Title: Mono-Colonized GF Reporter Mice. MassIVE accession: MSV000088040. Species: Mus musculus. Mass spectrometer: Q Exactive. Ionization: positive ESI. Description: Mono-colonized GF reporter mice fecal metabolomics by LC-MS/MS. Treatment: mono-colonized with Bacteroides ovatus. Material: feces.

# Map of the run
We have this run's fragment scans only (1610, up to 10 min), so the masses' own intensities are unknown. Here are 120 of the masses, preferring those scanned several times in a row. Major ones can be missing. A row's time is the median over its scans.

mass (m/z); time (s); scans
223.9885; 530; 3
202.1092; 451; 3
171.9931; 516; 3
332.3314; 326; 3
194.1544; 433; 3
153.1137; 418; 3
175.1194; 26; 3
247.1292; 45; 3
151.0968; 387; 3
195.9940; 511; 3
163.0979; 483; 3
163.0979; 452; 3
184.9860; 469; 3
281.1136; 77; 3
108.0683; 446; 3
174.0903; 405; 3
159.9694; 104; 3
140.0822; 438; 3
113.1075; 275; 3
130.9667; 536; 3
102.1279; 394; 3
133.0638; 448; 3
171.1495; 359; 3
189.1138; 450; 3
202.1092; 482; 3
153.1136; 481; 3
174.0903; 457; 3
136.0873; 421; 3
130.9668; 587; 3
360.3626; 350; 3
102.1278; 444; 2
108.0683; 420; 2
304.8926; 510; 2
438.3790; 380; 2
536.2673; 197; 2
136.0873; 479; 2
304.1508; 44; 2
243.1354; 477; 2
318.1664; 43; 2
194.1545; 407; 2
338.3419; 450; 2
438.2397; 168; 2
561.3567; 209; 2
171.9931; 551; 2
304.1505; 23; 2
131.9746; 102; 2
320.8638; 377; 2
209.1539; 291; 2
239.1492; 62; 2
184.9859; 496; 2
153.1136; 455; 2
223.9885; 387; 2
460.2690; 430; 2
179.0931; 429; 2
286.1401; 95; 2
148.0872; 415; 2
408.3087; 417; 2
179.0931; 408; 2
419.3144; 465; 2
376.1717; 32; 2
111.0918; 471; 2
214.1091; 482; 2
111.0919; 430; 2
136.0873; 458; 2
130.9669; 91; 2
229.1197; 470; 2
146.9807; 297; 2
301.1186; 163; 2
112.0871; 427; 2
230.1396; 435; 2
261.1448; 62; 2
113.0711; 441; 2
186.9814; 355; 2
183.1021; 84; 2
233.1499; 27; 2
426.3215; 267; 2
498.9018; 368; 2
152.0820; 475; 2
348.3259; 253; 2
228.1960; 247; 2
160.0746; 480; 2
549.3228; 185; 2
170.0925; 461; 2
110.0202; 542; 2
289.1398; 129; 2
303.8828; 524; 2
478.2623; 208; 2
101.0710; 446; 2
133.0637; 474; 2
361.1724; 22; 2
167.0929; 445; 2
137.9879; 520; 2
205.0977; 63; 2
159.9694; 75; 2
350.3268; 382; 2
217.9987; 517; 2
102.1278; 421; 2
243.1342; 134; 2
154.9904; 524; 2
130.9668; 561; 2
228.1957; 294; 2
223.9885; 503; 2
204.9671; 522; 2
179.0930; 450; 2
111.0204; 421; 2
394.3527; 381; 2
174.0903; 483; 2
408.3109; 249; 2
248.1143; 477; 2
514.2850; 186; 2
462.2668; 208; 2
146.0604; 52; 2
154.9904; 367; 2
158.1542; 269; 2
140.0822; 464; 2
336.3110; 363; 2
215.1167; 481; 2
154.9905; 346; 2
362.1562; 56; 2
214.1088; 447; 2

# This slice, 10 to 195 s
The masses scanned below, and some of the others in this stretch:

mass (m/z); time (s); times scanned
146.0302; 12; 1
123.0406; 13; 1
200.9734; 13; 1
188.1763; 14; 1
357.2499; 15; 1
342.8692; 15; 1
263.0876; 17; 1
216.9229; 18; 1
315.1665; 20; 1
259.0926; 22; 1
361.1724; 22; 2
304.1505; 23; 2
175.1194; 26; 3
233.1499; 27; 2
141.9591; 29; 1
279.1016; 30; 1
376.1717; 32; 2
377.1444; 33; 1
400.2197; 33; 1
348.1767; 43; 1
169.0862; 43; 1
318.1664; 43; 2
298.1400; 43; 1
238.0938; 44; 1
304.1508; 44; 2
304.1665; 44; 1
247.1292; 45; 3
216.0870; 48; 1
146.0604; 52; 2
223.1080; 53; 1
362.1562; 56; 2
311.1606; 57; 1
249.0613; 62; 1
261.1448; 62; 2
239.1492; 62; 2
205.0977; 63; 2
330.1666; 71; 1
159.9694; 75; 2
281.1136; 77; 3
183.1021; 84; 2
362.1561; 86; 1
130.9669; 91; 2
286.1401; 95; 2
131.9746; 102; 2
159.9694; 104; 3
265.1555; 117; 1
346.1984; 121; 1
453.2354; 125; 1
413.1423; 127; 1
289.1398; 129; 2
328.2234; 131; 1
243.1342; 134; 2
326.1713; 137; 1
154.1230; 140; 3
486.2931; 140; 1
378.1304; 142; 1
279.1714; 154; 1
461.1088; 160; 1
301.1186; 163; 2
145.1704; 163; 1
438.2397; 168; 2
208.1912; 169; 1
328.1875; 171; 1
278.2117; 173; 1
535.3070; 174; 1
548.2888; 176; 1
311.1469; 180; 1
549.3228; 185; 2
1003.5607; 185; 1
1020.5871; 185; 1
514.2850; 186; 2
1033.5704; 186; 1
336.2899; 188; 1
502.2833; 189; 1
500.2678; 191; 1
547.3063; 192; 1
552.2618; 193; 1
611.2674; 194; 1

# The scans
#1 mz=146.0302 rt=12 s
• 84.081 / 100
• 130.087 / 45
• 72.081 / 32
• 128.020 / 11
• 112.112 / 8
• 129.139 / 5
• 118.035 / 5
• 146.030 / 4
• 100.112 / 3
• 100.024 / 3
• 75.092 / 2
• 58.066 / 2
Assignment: Reads as magnesium adduct ion (MgC3H8NO4+). Estimated probability 0.67.

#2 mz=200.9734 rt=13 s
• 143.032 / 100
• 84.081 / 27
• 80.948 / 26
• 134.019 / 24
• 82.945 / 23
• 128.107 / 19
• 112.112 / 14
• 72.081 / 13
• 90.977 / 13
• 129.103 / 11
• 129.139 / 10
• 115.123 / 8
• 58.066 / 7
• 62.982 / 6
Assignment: Reads as iron adduct ion (FeC5H7NO4+). This scan alone may not settle the call. Estimated probability 0.85.

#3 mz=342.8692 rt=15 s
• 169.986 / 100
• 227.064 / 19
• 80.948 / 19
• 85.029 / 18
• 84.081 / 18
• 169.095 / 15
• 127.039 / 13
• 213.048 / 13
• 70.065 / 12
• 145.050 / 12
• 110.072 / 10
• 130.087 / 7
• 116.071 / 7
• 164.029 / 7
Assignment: Likely inorganic or metal-containing ion. This scan alone may not settle the call. Estimated probability 0.69.

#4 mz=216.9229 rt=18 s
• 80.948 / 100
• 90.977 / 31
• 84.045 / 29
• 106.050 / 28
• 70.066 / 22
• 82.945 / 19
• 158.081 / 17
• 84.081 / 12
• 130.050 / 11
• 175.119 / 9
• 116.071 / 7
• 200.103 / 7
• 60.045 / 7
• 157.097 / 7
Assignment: Reads as salt cluster ion (C2O2ClF3Na3+). This scan alone may not settle the call. Estimated probability 0.95.

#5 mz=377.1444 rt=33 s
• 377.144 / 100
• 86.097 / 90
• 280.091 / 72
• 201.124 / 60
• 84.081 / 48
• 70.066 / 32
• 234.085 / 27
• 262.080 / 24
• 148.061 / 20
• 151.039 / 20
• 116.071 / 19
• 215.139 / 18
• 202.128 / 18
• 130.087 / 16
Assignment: Tentative composition C15H22N4NaO6+. Estimated probability 0.68.
Assigned peaks: 377.144 C15H22N4NaO6+ (precursor); 280.091 C10H15N3NaO5+ loss of C5H7NO; 262.080 C10H13N3NaO4+; 234.085 C9H13N3NaO3+; 215.139 C10H19N2O3+; 201.124 C9H17N2O3+; 151.039 C8H7O3+; 148.061 C5H10NO4+; 130.087 C6H12NO2+; 116.071 C5H10NO2+; 86.097 C5H12N+; 84.081 C5H10N+; 70.066 C4H8N+
Possible structures for C15H22N4O6 [M+Na]+ (probability): NC(=O)CCC(NC(=O)C1CCC(=O)N1)C(=O)N1CCCC1C(=O)O (in silico): 15%; something else: 85%

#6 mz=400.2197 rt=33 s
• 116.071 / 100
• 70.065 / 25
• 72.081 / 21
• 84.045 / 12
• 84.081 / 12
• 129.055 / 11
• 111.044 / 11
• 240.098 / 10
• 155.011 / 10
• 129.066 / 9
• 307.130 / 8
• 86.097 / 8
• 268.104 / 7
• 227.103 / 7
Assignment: Tentative composition C17H30N5O6+. Estimated probability 0.70.
Assigned peaks: 307.130 C15H19N2O5+; 268.104 C10H14N5O4+; 240.098 C10H14N3O4+; 227.103 C10H15N2O4+; 129.066 C5H9N2O2+; 129.055 C6H9O3+; 116.071 C5H10NO2+; 111.044 C6H7O2+; 86.097 C5H12N+; 84.081 C5H10N+; 84.045 C4H6NO+; 72.081 C4H10N+; 70.065 C4H8N+

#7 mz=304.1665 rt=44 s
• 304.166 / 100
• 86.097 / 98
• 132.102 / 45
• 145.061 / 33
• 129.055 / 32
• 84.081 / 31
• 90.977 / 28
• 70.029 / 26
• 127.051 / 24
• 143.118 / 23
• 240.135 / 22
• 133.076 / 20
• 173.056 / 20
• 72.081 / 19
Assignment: Ion C16H22N3O3+, likely [M+H]+ of C16H21N3O3; structure open. This scan alone may not settle the call. Estimated probability 0.72.
Assigned peaks: 304.166 C16H22N3O3+ (precursor); 240.135 C11H18N3O3+ loss of C5H4; 145.061 C5H9N2O3+; 143.118 C7H15N2O+; 133.076 C8H9N2+; 132.102 C6H14NO2+; 129.055 C6H9O3+; 127.051 C5H7N2O2+; 86.097 C5H12N+; 84.081 C5H10N+; 72.081 C4H10N+; 70.029 C3H4NO+

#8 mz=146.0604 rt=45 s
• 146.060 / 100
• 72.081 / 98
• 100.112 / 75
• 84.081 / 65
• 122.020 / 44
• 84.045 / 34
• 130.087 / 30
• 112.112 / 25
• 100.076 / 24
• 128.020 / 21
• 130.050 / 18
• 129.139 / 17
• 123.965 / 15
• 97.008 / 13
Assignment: Tentative composition C9H8NO+. May be an in-source fragment. Much of the strong signal is not assigned to this ion.

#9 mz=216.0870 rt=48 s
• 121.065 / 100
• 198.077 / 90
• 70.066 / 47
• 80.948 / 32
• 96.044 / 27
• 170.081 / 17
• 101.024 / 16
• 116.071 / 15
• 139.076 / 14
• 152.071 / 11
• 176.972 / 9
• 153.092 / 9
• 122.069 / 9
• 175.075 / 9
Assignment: Likely Succinyl-L-proline, O=C(O)CCC(=O)N1CCCC1C(=O)O (C9H13NO5, [M+H]+). Estimated probability 0.83.
Assigned peaks: 198.077 C9H12NO4+ loss of H2O; 170.081 C8H12NO3+ loss of CH2O2; 152.071 C8H10NO2+ loss of CH2O2 + H2O; 139.076 C8H11O2+ loss of CH3NO3; 121.065 C8H9O+ loss of CH5NO4; 116.071 C5H10NO2+ (*N1CCCC1C(=O)O); 101.024 C4H5O3+ (*C(=O)CCC(=O)O); 96.044 C5H6NO+; 70.066 C4H8N+ pyrrolinium (proline/pyrrolidine immonium)
Possible structures for C9H13NO5 [M+H]+ (probability): Succinyl-L-proline, O=C(O)CCC(=O)N1CCCC1C(=O)O: 83%; something else: 17%

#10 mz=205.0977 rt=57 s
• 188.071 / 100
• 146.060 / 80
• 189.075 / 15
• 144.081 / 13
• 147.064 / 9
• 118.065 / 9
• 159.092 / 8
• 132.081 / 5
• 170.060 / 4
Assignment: C11H12N2O2, seen as [M+H]+. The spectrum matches Tryptophan, NC(Cc1c[nH]c2ccccc12)C(=O)O (MSI level 2). Alternative with the same formula: O=C(O)CNCc1c[nH]c2ccccc12.
Assigned peaks: 188.071 C11H10NO2+ loss of NH3; 170.060 C11H8NO+ loss of H2O + NH3; 159.092 C10H11N2+ loss of CH2O2; 146.060 C9H8NO+ loss of C2H5NO; 144.081 C10H10N+ loss of CH3NO2; 132.081 C9H10N+ loss of C2H3NO2; 118.065 C8H8N+ loss of C3H5NO2

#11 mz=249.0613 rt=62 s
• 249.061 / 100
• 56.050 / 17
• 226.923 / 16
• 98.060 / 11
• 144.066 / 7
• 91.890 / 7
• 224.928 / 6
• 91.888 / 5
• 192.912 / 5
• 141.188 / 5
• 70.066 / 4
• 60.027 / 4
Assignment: Appears at about the same time as scan 10, and together they fit one molecule, C11H12N2O2, as [M+H]+ there and [M+2Na-H]+ here. Without that clue: Low-mass fragments fit 144.066 C6H10NO3+, 98.060 C5H8NO+, 70.066 C4H8N+, 56.050 C3H6N+. Often a marker: 70.066 (proline immonium); isomers are possible. No confident formula. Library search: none.

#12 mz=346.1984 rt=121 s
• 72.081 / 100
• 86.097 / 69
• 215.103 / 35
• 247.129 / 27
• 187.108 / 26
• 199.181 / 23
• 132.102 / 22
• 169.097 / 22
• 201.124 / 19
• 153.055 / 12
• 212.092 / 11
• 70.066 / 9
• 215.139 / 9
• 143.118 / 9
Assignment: [M+H]+ of C15H27N3O6; a weak lead is Val-Asp-Ile, CCC(C)C(NC(=O)C(CC(=O)O)NC(=O)C(N)C(C)C)C(=O)O or something close to it. Estimated probability 0.52.
Assigned peaks: 247.129 C10H19N2O5+ loss of C5H9NO; 215.139 C10H19N2O3+; 215.103 C9H15N2O4+; 212.092 C10H14NO4+; 201.124 C9H17N2O3+; 199.181 C11H23N2O+; 187.108 C8H15N2O3+; 169.097 C8H13N2O2+; 153.055 C8H9O3+; 143.118 C7H15N2O+; 132.102 C6H14NO2+; 86.097 C5H12N+; 72.081 C4H10N+; 70.066 C4H8N+
Possible structures for C15H27N3O6 [M+H]+ (probability): Val-Asp-Ile, CCC(C)C(NC(=O)C(CC(=O)O)NC(=O)C(N)C(C)C)C(=O)O: 15%; Val-Asp-Leu, CC(C)CC(NC(=O)C(CC(=O)O)NC(=O)C(N)C(C)C)C(=O)O: 6%; something else: 79%

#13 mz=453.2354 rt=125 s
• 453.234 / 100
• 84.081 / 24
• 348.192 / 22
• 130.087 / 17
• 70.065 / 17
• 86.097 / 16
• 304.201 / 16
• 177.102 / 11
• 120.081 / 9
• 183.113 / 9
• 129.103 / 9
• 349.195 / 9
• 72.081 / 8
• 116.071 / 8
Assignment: Low-mass fragments fit 130.087 C6H12NO2+, 129.103 C6H13N2O+, 120.081 C8H10N+, 116.071 C5H10NO2+, 86.097 C5H12N+, 84.081 C5H10N+, 72.081 C4H10N+, 70.065 C4H8N+. Often a marker: 120.081 (phenylalanine immonium), 86.097 (leucine or isoleucine immonium), 84.081 (lysine or pipecolate immonium); isomers are possible. No confident formula. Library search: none.

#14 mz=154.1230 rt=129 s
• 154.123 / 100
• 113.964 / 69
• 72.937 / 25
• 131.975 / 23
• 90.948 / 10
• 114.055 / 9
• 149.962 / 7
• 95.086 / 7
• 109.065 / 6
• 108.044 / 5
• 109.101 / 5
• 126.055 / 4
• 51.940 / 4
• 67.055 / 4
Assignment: Tentative composition C9H16NO+. This scan alone may not settle the call. Much of the strong signal is not assigned to this ion.

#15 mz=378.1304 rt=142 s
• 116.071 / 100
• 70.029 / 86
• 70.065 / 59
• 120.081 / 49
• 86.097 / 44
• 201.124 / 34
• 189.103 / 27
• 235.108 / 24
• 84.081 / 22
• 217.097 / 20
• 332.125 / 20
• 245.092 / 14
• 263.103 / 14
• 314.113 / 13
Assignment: Ion C17H20N3O7+, likely [M+H]+ of C17H19N3O7; structure open. This scan alone may not settle the call. Estimated probability 0.72.
Assigned peaks: 332.125 C16H18N3O5+ loss of CH2O2; 314.113 C16H16N3O4+ loss of CH2O2 + H2O; 263.103 C13H15N2O4+; 245.092 C13H13N2O3+; 235.108 C12H15N2O3+; 217.097 C12H13N2O2+; 189.103 C11H13N2O+; 120.081 C8H10N+; 116.071 C5H10NO2+; 86.097 C5H12N+; 84.081 C5H10N+; 70.065 C4H8N+; 70.029 C3H4NO+
Possible structures for C17H19N3O7 [M+H]+ (probability): O=C(O)CC(NC(=O)CC1NC(=O)C(Cc2ccccc2)NC1=O)C(=O)O: 12%; O=C(O)CC1NC(=O)C(CC(=O)O)NC(=O)C(Cc2ccccc2)NC1=O (in silico): 3%; something else: 85%

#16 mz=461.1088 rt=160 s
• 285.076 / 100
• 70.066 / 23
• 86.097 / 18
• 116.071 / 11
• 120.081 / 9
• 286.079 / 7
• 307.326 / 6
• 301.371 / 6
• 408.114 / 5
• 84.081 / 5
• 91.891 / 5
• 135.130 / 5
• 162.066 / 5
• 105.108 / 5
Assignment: Neutral losses: C6H8O6 to 285.076. Low-mass fragments fit 120.081 C8H10N+, 116.071 C5H10NO2+, 86.097 C5H12N+, 70.066 C4H8N+. Often a marker: 86.097 (leucine or isoleucine immonium), 70.066 (proline immonium); isomers are possible. No confident formula. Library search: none.

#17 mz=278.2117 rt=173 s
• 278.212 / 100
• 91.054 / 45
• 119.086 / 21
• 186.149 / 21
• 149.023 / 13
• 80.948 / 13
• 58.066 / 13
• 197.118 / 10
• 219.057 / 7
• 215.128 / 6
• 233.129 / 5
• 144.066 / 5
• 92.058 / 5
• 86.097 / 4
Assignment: Ion C17H28NO2+, likely [M]+ of C17H28NO2; structure open. Estimated probability 0.85.
Assigned peaks: 278.212 C17H28NO2+ (precursor); 186.149 C10H20NO2+ loss of C7H8; 119.086 C9H11+; 91.054 C7H7+; 86.097 C5H12N+; 58.066 C3H8N+
Possible structures for C17H28NO2 [M]+ (probability): C[N+](C)(CCCCCCCC(=O)O)Cc1ccccc1 (in silico): 21%; something else: 79%

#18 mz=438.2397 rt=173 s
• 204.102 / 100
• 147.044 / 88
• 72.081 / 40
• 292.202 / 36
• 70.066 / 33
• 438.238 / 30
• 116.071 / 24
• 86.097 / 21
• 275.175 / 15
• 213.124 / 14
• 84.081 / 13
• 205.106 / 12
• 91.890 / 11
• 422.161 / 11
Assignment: [M+H]+ of C25H31N3O4; a weak lead is Dicoumaroyl Spermidine, O=C(C=Cc1ccc(O)cc1)NCCCCNCCCNC(=O)C=Cc1ccc(O)cc1 or something close to it. Estimated probability 0.60.
Assigned peaks: 438.238 C25H32N3O4+ (precursor); 292.202 C16H26N3O2+; 275.175 C16H23N2O2+; 213.124 C10H17N2O3+; 204.102 C12H14NO2+; 147.044 C9H7O2+; 116.071 C5H10NO2+; 86.097 C5H12N+; 84.081 C5H10N+; 72.081 C4H10N+; 70.066 C4H8N+
Possible structures for C25H31N3O4 [M+H]+ (probability): Dicoumaroyl Spermidine, O=C(C=Cc1ccc(O)cc1)NCCCCNCCCNC(=O)C=Cc1ccc(O)cc1: 49%; O=C1CC(c2ccc(O)cc2)NCCCN(C(=O)C=Cc2ccc(O)cc2)CCCCN1: 9%; O=C1CC(c2ccc(O)cc2)NCCCCN(C(=O)C=Cc2ccc(O)cc2)CCCN1 (in silico): 3%; something else: 39%

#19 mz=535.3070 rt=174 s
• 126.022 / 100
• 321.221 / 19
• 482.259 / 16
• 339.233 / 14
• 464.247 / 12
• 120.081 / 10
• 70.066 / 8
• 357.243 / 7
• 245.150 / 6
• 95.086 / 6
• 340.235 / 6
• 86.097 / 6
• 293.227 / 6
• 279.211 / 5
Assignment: Low-mass fragments fit 120.081 C8H10N+, 95.086 C7H11+, 86.097 C5H12N+, 70.066 C4H8N+. No confident formula. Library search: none.

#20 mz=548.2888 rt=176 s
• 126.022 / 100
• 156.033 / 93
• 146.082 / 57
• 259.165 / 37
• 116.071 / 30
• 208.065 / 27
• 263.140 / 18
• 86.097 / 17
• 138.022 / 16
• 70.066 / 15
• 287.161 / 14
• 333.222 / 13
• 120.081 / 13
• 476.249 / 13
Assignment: Tentative composition C26H46NO9S+. Estimated probability 0.79.
Assigned peaks: 476.249 C26H38NO5S+; 333.222 C24H29O+; 208.065 C7H14NO4S+; 156.033 C3H10NO4S+; 146.082 C6H12NO3+; 138.022 C3H8NO3S+; 126.022 C2H8NO3S+; 120.081 C8H10N+; 116.071 C5H10NO2+; 86.097 C5H12N+; 70.066 C4H8N+

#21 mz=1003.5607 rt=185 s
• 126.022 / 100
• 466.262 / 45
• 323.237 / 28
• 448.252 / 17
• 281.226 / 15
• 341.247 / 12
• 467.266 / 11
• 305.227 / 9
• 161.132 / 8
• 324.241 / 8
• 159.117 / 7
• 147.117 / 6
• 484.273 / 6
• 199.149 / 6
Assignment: Tentative composition C50H87N2O14S2+. Estimated probability 0.89.
Assigned peaks: 448.252 C25H38NO4S+; 341.247 C23H33O2+; 281.226 C21H29+; 199.149 C15H19+; 161.132 C12H17+; 159.117 C12H15+; 147.117 C11H15+; 126.022 C2H8NO3S+
Possible structures for C25H43NO7S [2M+H]+ (probability): CC(CC(=O)NCCS(=O)(=O)O)C1CCC2C3C(O)C(O)C4CC(O)CCC4(C)C3CCC12C (in silico): 17%; CC12CCC(O)CC1CC(O)C1C2CC(O)C2(C)C(CCCC(=O)NCCS(=O)(=O)O)CCC12: 4%; something else: 79%

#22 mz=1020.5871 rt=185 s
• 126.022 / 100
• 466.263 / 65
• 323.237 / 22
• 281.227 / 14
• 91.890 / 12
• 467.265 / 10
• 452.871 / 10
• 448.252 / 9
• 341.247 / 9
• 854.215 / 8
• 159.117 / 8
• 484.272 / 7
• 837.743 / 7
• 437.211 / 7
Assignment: Ion C50H90N3O14S2+, likely [2M+NH4]+ of C25H43NO7S; structure open. This ion alone may not settle the call. Estimated probability 0.86.
Assigned peaks: 281.227 C21H29+; 159.117 C12H15+; 126.022 C2H8NO3S+

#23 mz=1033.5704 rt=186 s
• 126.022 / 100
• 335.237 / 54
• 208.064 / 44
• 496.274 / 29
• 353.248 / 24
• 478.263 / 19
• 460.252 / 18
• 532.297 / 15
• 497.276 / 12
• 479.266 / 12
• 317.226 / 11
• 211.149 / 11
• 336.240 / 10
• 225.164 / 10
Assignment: No confident formula. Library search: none.

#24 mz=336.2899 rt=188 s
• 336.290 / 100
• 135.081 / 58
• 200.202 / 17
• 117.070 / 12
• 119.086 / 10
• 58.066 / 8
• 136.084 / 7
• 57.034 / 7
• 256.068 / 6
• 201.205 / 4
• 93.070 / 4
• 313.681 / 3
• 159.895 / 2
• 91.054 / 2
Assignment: Ion C21H38NO2+, likely [M]+ of C21H38NO2; structure open. Estimated probability 0.78. Likely class: Benzene and substituted derivatives.
Assigned peaks: 336.290 C21H38NO2+ (precursor); 200.202 C12H26NO+; 135.081 C9H11O+; 119.086 C9H11+; 117.070 C9H9+; 93.070 C7H9+; 58.066 C3H8N+; 57.034 C3H5O+
Possible structures for C21H38NO2 [M]+ (probability): CC(C(O)c1ccccc1)[N+](C)(C)CCCCCCCCCCO (in silico): 12%; something else: 88%

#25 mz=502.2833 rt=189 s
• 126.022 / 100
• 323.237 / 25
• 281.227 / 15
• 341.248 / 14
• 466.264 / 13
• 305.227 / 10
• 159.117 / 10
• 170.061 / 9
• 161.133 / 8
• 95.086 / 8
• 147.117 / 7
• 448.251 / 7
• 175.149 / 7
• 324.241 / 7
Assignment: Elutes with scan 22, and together they fit one molecule, C25H43NO7S, as [2M+NH4]+ there and [M+H]+ here. That would make the ion C25H44NO7S+.
Assigned peaks: 466.264 C25H40NO5S+ loss of 2 H2O; 448.251 C25H38NO4S+ loss of 3 H2O; 341.248 C23H33O2+; 323.237 C23H31O+; 305.227 C23H29+; 175.149 C13H19+; 170.061 C11H8NO+; 161.133 C12H17+; 159.117 C12H15+; 147.117 C11H15+; 126.022 C2H8NO3S+; 95.086 C7H11+
Possible structures for C25H43NO7S [M+H]+ (probability): CC(CC(=O)NCCS(=O)(=O)O)C1CCC2C3C(O)C(O)C4CC(O)CCC4(C)C3CCC12C (in silico): 13%; CC(CC(=O)NCCS(=O)(=O)O)C1CCC2C3C(O)CC4CC(O)CCC4(C)C3CC(O)C12C: 6%; CC12CCC(O)CC1CC(O)C1C2CCC2(C)C(C(CO)CC(=O)NCCS(=O)(=O)O)CCC12 (in silico): 3%; something else: 78%

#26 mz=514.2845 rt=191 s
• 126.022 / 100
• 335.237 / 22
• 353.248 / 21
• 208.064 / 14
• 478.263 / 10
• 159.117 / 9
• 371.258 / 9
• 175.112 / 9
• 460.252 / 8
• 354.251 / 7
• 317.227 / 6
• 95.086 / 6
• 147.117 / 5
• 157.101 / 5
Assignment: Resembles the [M+H]+ spectrum of a known compound (CC(CCC(=O)NCCS(=O)(=O)O)C1CCC2C3C=CC4CC(=O)CCC4(C)C3CC(O)C12C, m/z 496.2727); the precursor differs by +H2O. 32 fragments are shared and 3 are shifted. Ion formula C26H44NO7S+. Probably water added: a hydrated form, or a less dehydrated ion of the same compound; the site is not known. Treat the relationship as a lead only.
Assigned peaks: 478.263 C26H40NO5S+ loss of 2 H2O; 460.252 C26H38NO4S+ loss of 3 H2O; 371.258 C24H35O3+; 353.248 C24H33O2+; 335.237 C24H31O+; 317.227 C24H29+; 208.064 C7H14NO4S+; 175.112 C12H15O+; 159.117 C12H15+; 157.101 C12H13+; 147.117 C11H15+; 126.022 C2H8NO3S+; 95.086 C7H11+

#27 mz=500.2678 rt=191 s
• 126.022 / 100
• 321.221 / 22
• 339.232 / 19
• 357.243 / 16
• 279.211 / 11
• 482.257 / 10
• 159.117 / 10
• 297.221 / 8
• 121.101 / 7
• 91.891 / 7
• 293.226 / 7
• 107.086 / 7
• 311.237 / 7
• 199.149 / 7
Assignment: Ion C25H42NO7S+, likely [M+H]+ of C25H41NO7S; structure open. Estimated probability 0.72. Likely class: Steroids and steroid derivatives.
Assigned peaks: 482.257 C25H40NO6S+ loss of H2O; 357.243 C23H33O3+; 339.232 C23H31O2+; 321.221 C23H29O+; 311.237 C22H31O+; 297.221 C21H29O+; 293.226 C22H29+; 199.149 C15H19+; 159.117 C12H15+; 126.022 C2H8NO3S+; 121.101 C9H13+; 107.086 C8H11+
Possible structures for C25H41NO7S [M+H]+ (probability): CC(CC(=O)NCCS(=O)(=O)O)C1CCC2C3C(O)C(O)C4CC(=O)CCC4(C)C3CCC12C (in silico): 13%; CC(CC(=O)NCCS(=O)(=O)O)C1CCC2C3CC(=O)C4(O)CC(O)CCC4(C)C3CCC12C (in silico): 3%; something else: 84%

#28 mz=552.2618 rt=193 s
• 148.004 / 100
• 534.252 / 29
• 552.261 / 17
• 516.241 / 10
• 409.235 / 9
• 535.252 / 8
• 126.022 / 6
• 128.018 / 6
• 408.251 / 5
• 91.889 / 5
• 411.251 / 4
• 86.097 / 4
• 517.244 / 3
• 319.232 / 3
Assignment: Ion C26H43NNaO8S+, likely [M+Na]+ of C26H43NO8S; structure open. Estimated probability 0.99.
Assigned peaks: 552.261 C26H43NNaO8S+ (precursor); 534.252 C26H41NNaO7S+ loss of H2O; 411.251 C24H36NaO4+; 126.022 C2H8NO3S+

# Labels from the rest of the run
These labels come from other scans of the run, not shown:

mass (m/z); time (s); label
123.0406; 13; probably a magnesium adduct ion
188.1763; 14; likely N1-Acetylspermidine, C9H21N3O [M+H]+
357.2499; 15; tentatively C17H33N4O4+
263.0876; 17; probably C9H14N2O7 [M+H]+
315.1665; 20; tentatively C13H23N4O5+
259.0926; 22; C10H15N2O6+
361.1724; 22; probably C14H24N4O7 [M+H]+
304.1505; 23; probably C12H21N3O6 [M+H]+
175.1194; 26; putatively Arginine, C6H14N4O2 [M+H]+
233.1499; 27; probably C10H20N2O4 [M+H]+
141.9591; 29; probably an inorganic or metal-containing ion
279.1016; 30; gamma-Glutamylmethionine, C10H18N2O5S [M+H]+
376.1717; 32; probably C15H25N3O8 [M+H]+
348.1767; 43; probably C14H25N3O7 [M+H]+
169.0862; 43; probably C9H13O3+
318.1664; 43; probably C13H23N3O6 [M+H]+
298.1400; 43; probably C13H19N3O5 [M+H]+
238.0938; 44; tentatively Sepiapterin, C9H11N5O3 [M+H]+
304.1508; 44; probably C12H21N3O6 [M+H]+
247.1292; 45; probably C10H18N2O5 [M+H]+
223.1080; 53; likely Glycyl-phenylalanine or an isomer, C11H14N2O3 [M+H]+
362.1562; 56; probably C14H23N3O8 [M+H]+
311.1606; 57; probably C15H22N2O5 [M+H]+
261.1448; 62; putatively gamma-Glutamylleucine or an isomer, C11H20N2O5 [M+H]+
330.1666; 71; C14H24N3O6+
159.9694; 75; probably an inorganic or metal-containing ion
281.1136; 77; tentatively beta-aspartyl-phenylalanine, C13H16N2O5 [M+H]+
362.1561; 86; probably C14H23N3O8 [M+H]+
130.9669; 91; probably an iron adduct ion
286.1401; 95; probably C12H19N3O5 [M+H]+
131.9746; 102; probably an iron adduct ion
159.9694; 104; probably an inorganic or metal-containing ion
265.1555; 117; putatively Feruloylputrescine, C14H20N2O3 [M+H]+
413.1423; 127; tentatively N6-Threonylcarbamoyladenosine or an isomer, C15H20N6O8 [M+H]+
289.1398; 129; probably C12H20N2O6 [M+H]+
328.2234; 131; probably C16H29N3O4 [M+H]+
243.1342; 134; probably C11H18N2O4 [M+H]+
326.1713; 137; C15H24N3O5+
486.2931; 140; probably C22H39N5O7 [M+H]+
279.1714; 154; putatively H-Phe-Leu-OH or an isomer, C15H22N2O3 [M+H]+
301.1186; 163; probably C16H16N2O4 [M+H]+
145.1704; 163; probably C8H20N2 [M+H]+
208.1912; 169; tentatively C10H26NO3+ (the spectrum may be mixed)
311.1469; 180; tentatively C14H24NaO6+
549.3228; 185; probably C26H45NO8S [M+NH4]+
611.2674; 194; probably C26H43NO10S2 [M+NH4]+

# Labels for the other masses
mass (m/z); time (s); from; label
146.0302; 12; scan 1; probably a magnesium adduct ion
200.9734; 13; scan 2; probably an iron adduct ion
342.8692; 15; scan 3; probably an inorganic or metal-containing ion
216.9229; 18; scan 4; probably a salt cluster ion
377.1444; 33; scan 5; tentatively C15H22N4NaO6+
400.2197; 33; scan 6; tentatively C17H30N5O6+
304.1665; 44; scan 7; probably C16H21N3O3 [M+H]+
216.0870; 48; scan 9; likely Succinyl-L-proline, C9H13NO5 [M+H]+
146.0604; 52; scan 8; tentatively C9H8NO+ (the spectrum may be mixed)
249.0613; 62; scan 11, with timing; probably [M+2Na-H]+ of the molecule that gives 205.0977 (putatively Tryptophan or an isomer)
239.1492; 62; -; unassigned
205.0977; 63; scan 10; putatively Tryptophan or an isomer, C11H12N2O2 [M+H]+
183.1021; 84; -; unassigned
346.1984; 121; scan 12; tentatively Val-Asp-Ile or an isomer, C15H27N3O6 [M+H]+
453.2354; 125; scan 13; unassigned
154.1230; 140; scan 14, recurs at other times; tentatively C9H16NO+ (the spectrum may be mixed) (perhaps background, or a peak's tail)
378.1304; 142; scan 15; probably C17H19N3O7 [M+H]+
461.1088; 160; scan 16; unassigned
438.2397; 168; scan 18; tentatively Dicoumaroyl Spermidine or an isomer, C25H31N3O4 [M+H]+
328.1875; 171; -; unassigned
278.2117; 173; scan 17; probably C17H28NO2 [M]+
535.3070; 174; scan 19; unassigned
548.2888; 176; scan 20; tentatively C26H46NO9S+
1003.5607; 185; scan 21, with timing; probably [2M+H]+ of the molecule that gives 502.2833 (C25H43NO7S)
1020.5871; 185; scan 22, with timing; probably [2M+NH4]+ of the molecule that gives 502.2833 (C25H43NO7S)
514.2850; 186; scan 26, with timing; probably [M+H-H2O]+ of the molecule that gives 549.3228 (C26H45NO8S)
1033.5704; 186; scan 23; unassigned
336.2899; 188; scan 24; probably C21H38NO2 [M]+
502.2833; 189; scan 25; probably C25H43NO7S [M+H]+
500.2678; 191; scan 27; probably C25H41NO7S [M+H]+
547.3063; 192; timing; probably [M+NH4]+ of the molecule that gives 552.2618 (C26H43NO8S)
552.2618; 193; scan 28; probably C26H43NO8S [M+Na]+

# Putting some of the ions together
- At 63 s, 2 masses probably come from one molecule, putatively Tryptophan or an isomer (C11H12N2O2): 205.0977 [M+H]+ and 249.0613 [M+2Na-H]+.
- At 185 s, 2 masses probably come from one molecule, C26H45NO8S: 549.3228 [M+NH4]+ and 514.2850 [M+H-H2O]+.
- At 189 s, 3 masses probably come from one molecule, C25H43NO7S: 502.2833 [M+H]+, 1003.5607 [2M+H]+ and 1020.5871 [2M+NH4]+.
- At 193 s, 2 masses probably come from one molecule, C26H43NO8S: 552.2618 [M+Na]+ and 547.3063 [M+NH4]+.